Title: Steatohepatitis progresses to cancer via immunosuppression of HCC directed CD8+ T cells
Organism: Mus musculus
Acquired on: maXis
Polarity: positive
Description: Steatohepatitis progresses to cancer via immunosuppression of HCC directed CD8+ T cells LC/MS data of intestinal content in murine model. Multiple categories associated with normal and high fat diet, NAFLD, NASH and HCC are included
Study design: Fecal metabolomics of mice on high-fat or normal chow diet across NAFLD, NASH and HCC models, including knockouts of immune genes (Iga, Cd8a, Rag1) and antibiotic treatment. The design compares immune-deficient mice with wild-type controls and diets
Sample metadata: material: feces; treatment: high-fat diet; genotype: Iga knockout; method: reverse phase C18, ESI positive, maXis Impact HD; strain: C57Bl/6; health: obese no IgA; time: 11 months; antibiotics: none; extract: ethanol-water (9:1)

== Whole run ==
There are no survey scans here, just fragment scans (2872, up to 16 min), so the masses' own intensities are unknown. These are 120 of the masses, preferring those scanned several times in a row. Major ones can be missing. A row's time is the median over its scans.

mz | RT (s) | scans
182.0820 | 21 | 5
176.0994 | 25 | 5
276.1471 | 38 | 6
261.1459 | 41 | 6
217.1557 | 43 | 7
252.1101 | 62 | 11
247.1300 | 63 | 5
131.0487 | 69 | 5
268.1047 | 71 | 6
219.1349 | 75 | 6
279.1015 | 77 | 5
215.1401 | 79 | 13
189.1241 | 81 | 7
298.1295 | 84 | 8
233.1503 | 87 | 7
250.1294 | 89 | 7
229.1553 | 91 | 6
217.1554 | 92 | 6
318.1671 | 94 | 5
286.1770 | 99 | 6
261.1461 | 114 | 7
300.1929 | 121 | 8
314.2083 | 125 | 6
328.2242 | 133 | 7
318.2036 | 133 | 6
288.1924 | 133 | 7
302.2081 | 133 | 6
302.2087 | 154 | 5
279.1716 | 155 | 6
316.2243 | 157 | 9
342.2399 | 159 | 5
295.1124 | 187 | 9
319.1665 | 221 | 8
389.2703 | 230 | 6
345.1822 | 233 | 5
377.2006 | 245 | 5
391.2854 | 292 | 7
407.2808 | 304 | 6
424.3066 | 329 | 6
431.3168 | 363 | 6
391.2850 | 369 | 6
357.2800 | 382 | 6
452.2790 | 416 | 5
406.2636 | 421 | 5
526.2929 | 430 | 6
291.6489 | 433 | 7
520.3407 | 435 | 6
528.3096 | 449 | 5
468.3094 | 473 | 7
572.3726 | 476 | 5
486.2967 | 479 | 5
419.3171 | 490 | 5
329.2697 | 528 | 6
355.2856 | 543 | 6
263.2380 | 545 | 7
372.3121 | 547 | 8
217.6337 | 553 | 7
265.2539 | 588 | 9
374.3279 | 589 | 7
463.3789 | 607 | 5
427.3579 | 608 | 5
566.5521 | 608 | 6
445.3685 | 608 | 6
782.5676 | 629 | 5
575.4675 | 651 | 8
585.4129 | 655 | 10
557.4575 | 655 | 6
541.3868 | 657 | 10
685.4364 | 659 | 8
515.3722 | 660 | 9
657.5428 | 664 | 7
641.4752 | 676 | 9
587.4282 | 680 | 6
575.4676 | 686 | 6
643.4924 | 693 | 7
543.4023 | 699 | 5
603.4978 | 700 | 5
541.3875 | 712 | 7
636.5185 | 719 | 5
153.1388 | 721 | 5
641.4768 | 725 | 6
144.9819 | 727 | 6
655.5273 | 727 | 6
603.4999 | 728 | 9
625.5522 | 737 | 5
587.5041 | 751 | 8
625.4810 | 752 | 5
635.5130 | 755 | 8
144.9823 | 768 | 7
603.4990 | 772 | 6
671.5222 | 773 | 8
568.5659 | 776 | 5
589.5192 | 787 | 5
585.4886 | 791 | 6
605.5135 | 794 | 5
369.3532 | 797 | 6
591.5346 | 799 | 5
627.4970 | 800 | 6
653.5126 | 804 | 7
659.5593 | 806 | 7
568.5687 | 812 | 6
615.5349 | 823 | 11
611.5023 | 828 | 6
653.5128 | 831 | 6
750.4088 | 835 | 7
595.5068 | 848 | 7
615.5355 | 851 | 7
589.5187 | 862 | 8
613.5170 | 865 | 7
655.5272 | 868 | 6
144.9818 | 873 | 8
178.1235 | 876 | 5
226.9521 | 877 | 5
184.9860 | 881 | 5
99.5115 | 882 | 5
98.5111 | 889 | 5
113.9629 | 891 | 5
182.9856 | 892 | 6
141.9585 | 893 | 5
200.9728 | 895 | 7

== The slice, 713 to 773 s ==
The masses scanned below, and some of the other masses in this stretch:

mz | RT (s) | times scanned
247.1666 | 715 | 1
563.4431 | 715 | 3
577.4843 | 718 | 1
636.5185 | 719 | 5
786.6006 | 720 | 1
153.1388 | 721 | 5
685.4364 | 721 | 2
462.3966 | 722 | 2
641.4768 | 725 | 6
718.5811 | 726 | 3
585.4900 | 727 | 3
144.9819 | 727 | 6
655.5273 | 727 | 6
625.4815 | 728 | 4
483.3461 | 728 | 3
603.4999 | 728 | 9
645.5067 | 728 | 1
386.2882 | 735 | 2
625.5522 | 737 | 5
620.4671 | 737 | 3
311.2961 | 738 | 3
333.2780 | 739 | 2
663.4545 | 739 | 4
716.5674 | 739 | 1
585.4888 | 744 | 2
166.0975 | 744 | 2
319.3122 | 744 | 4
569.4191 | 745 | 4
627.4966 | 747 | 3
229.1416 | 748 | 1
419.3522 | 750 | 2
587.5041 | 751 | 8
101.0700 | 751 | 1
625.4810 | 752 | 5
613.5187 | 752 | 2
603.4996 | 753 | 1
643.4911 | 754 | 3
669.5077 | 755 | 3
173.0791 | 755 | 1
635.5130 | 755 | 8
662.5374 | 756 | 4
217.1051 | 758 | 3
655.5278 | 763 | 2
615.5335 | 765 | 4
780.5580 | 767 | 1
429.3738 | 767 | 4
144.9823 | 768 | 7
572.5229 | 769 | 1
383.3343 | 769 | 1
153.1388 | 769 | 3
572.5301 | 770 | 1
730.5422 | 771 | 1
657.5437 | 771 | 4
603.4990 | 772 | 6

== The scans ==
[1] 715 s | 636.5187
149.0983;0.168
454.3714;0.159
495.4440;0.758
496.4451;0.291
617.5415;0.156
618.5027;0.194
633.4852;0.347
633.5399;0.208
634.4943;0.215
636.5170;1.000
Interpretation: Tentative composition C38H70NO6+. A better scan would help confirm this.

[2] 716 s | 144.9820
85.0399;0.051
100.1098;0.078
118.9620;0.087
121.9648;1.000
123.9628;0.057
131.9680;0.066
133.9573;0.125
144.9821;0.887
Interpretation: Tentative composition C2H7ClO3P+. Some main peaks are unassigned, so the spectrum may be mixed.

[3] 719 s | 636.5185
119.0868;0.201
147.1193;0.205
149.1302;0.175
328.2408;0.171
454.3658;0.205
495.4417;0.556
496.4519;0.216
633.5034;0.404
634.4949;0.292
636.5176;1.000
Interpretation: Tentative composition C38H70NO6+. A better scan would help confirm this.

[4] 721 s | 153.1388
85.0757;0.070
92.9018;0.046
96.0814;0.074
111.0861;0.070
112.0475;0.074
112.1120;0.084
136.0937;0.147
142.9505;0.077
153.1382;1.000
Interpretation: Tentative composition C9H17N2+.

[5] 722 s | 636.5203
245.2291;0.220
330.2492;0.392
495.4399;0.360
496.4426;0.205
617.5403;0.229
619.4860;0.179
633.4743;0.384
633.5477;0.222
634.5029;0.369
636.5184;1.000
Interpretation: Tentative composition C38H70NO6+.

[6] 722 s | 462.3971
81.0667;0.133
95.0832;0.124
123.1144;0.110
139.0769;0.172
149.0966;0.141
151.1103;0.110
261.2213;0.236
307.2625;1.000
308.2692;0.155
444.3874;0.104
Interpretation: Tentative composition C29H52NO3+.
Annotated peaks: 149.0966 C10H13O+; 261.2213 C18H29O+; 307.2625 C20H35O2+

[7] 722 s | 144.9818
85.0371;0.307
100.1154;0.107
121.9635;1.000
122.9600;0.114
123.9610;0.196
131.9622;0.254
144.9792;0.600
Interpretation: Reads as inorganic or metal-containing ion.

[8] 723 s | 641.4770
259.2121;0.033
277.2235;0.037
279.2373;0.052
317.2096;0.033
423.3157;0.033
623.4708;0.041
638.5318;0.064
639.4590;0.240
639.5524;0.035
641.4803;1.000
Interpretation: Tentative composition C40H65O6+. A better scan would help confirm this.

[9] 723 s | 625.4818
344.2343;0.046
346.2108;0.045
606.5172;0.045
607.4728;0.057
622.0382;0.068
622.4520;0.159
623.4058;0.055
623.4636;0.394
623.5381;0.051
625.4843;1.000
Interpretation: Tentative composition C40H65O5+. A better scan would help confirm this.

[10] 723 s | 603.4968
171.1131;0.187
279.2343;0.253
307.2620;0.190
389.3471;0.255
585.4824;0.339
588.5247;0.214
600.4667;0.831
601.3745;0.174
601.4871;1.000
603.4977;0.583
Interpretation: Tentative composition C38H67O5+. A better scan would help confirm this.

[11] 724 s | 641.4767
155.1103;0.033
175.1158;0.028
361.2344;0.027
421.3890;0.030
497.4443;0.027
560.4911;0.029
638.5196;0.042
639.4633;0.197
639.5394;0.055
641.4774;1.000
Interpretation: Tentative composition C40H65O6+. A better scan would help confirm this.

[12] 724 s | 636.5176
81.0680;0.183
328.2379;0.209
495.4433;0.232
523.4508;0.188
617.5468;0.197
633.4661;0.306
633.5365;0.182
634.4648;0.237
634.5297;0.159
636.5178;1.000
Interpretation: Tentative composition C38H70NO6+. A better scan would help confirm this.

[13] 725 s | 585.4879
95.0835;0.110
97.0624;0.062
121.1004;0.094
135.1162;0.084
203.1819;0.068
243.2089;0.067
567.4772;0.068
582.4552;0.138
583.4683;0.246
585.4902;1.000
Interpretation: Tentative composition C38H65O4+. A better scan would help confirm this.

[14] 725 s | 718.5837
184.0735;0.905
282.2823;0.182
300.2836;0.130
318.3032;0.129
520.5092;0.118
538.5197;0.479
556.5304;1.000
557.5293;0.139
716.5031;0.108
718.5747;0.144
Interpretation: Mass differences fit C6H10O5 to 556.5304, C6H12O6 to 538.5197.

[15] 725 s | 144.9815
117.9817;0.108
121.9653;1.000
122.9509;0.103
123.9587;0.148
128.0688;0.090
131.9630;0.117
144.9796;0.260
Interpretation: Reads as inorganic or metal-containing ion.

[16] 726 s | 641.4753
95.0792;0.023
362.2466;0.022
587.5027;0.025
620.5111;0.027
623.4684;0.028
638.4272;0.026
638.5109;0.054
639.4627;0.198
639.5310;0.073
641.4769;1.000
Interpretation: Tentative composition C40H65O6+. A better scan would help confirm this.

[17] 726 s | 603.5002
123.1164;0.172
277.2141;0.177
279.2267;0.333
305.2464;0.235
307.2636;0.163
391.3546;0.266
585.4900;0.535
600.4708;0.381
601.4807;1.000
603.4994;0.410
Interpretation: Composition C38H67O5+; not identified further.

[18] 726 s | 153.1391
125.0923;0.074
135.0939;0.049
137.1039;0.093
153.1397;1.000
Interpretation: Tentative composition C9H17N2+.

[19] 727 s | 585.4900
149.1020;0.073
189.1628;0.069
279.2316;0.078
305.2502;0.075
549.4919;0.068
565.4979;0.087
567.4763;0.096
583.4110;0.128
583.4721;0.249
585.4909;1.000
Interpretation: Composition C38H65O4+; not identified further.

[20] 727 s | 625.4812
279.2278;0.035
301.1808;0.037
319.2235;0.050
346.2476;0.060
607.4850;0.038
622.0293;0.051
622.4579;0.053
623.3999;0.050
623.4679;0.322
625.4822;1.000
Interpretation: Composition C38H66NaO5+; not identified further. This ion alone may not settle the call.

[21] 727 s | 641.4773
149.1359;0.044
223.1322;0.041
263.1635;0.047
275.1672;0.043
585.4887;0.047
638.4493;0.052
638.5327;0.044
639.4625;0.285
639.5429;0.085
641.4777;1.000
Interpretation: Tentative composition C40H65O6+.

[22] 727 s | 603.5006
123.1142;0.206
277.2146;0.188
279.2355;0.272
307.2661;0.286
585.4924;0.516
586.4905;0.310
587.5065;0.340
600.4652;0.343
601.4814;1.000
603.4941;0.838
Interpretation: No confident match or formula.

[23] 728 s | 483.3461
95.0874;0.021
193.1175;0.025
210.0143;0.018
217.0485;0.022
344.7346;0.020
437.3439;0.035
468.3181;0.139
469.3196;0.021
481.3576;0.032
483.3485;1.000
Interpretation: Tentative composition C31H47O4+. A better scan would help confirm this.

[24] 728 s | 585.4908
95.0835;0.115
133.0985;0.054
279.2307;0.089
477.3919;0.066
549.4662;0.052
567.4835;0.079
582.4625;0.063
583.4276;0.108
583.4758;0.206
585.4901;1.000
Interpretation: Tentative composition C38H65O4+.

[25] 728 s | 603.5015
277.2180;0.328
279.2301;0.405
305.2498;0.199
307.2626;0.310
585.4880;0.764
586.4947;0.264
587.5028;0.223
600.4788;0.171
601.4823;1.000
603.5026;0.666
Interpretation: Mass differences fit H2O to 585.4880.

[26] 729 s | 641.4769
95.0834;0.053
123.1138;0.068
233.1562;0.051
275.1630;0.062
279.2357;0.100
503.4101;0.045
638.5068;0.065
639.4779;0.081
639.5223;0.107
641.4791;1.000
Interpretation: Tentative composition C40H65O6+. A better scan would help confirm this.

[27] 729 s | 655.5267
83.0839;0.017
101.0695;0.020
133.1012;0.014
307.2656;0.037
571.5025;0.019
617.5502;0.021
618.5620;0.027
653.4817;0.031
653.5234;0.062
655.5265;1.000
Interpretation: Small ions: 133.1012 C10H13+.

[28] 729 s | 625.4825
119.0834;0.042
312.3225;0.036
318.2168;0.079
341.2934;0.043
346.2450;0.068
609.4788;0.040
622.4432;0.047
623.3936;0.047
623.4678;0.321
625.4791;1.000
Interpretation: Tentative composition C40H65O5+. A better scan would help confirm this.

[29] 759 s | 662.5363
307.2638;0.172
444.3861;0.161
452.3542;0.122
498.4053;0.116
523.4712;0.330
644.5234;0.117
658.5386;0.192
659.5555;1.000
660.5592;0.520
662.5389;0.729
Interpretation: Tentative composition C40H72NO6+.

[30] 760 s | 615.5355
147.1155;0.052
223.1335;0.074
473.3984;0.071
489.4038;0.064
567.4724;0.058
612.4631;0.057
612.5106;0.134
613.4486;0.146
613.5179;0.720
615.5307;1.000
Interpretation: Tentative composition C40H71O4+.

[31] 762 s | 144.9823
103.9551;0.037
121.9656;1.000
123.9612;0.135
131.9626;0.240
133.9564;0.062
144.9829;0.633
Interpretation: Reads as inorganic or metal-containing ion.

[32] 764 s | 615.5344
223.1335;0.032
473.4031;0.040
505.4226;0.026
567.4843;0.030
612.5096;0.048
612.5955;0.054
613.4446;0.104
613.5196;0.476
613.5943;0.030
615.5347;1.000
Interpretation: Tentative composition C40H71O4+. A better scan would help confirm this.

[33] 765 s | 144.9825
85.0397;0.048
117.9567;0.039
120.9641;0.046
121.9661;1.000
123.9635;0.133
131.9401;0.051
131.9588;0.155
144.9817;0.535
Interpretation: Reads as inorganic or metal-containing ion.

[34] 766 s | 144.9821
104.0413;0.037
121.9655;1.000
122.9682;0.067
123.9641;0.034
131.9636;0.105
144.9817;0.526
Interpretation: Reads as inorganic or metal-containing ion.

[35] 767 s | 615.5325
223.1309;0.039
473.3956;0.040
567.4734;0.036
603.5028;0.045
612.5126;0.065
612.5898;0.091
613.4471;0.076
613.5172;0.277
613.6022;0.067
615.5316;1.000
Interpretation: Tentative composition C40H71O4+. A better scan would help confirm this.

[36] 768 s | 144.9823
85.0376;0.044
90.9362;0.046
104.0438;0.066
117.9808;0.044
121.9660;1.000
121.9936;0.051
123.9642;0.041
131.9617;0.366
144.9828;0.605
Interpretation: Reads as inorganic or metal-containing ion.

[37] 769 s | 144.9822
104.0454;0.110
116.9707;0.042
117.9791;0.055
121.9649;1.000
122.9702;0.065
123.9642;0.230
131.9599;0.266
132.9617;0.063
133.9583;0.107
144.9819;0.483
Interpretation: Reads as inorganic or metal-containing ion.

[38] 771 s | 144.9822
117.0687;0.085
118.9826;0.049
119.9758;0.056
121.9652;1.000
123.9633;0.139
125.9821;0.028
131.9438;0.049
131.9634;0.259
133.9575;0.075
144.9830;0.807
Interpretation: Reads as inorganic or metal-containing ion.

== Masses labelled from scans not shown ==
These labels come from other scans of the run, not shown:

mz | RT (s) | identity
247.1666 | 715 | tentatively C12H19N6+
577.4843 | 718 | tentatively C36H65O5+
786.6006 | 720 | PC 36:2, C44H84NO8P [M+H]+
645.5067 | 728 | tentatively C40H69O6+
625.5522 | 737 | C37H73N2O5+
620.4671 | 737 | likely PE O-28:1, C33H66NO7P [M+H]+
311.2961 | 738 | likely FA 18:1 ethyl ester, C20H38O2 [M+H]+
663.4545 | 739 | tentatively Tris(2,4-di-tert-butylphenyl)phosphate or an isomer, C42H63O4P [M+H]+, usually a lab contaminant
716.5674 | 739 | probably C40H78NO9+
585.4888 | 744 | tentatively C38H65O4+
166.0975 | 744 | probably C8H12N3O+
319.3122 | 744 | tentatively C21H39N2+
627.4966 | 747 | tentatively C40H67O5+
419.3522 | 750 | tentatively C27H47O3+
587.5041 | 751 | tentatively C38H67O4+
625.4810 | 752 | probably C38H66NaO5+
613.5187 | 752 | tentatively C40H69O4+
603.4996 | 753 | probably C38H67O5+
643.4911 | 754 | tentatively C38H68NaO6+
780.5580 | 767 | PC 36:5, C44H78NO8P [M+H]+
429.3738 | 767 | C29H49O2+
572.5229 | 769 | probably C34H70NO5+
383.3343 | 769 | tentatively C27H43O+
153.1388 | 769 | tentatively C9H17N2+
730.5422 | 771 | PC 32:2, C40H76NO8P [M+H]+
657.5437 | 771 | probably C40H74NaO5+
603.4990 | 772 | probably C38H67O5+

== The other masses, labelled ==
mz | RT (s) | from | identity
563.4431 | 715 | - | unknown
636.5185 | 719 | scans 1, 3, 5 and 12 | tentatively C38H70NO6+
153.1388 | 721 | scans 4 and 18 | tentatively C9H17N2+
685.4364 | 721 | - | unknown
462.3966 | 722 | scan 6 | tentatively C29H52NO3+
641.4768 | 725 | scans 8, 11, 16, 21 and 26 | tentatively C40H65O6+
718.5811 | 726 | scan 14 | unknown
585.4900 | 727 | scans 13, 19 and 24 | tentatively C38H65O4+
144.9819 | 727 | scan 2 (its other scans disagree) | tentatively C2H7ClO3P+ (the spectrum may be mixed)
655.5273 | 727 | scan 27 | unknown
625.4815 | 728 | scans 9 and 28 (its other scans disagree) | tentatively C40H65O5+
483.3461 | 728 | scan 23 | tentatively C31H47O4+
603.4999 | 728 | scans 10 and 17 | tentatively C38H67O5+
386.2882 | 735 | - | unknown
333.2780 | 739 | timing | probably [M+Na]+ of the molecule that gives 311.2961 (likely FA 18:1 ethyl ester)
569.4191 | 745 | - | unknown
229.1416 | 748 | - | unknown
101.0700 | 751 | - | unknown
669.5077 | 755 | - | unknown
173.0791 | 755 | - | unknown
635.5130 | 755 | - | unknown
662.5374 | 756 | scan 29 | tentatively C40H72NO6+
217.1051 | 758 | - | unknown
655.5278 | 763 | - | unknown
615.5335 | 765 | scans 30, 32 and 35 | tentatively C40H71O4+
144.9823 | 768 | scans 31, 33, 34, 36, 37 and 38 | probably an inorganic or metal-containing ion
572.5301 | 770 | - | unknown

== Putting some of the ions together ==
- At 738 s, 2 masses probably come from one molecule, likely FA 18:1 ethyl ester (C20H38O2): 311.2961 [M+H]+ and 333.2780 [M+Na]+.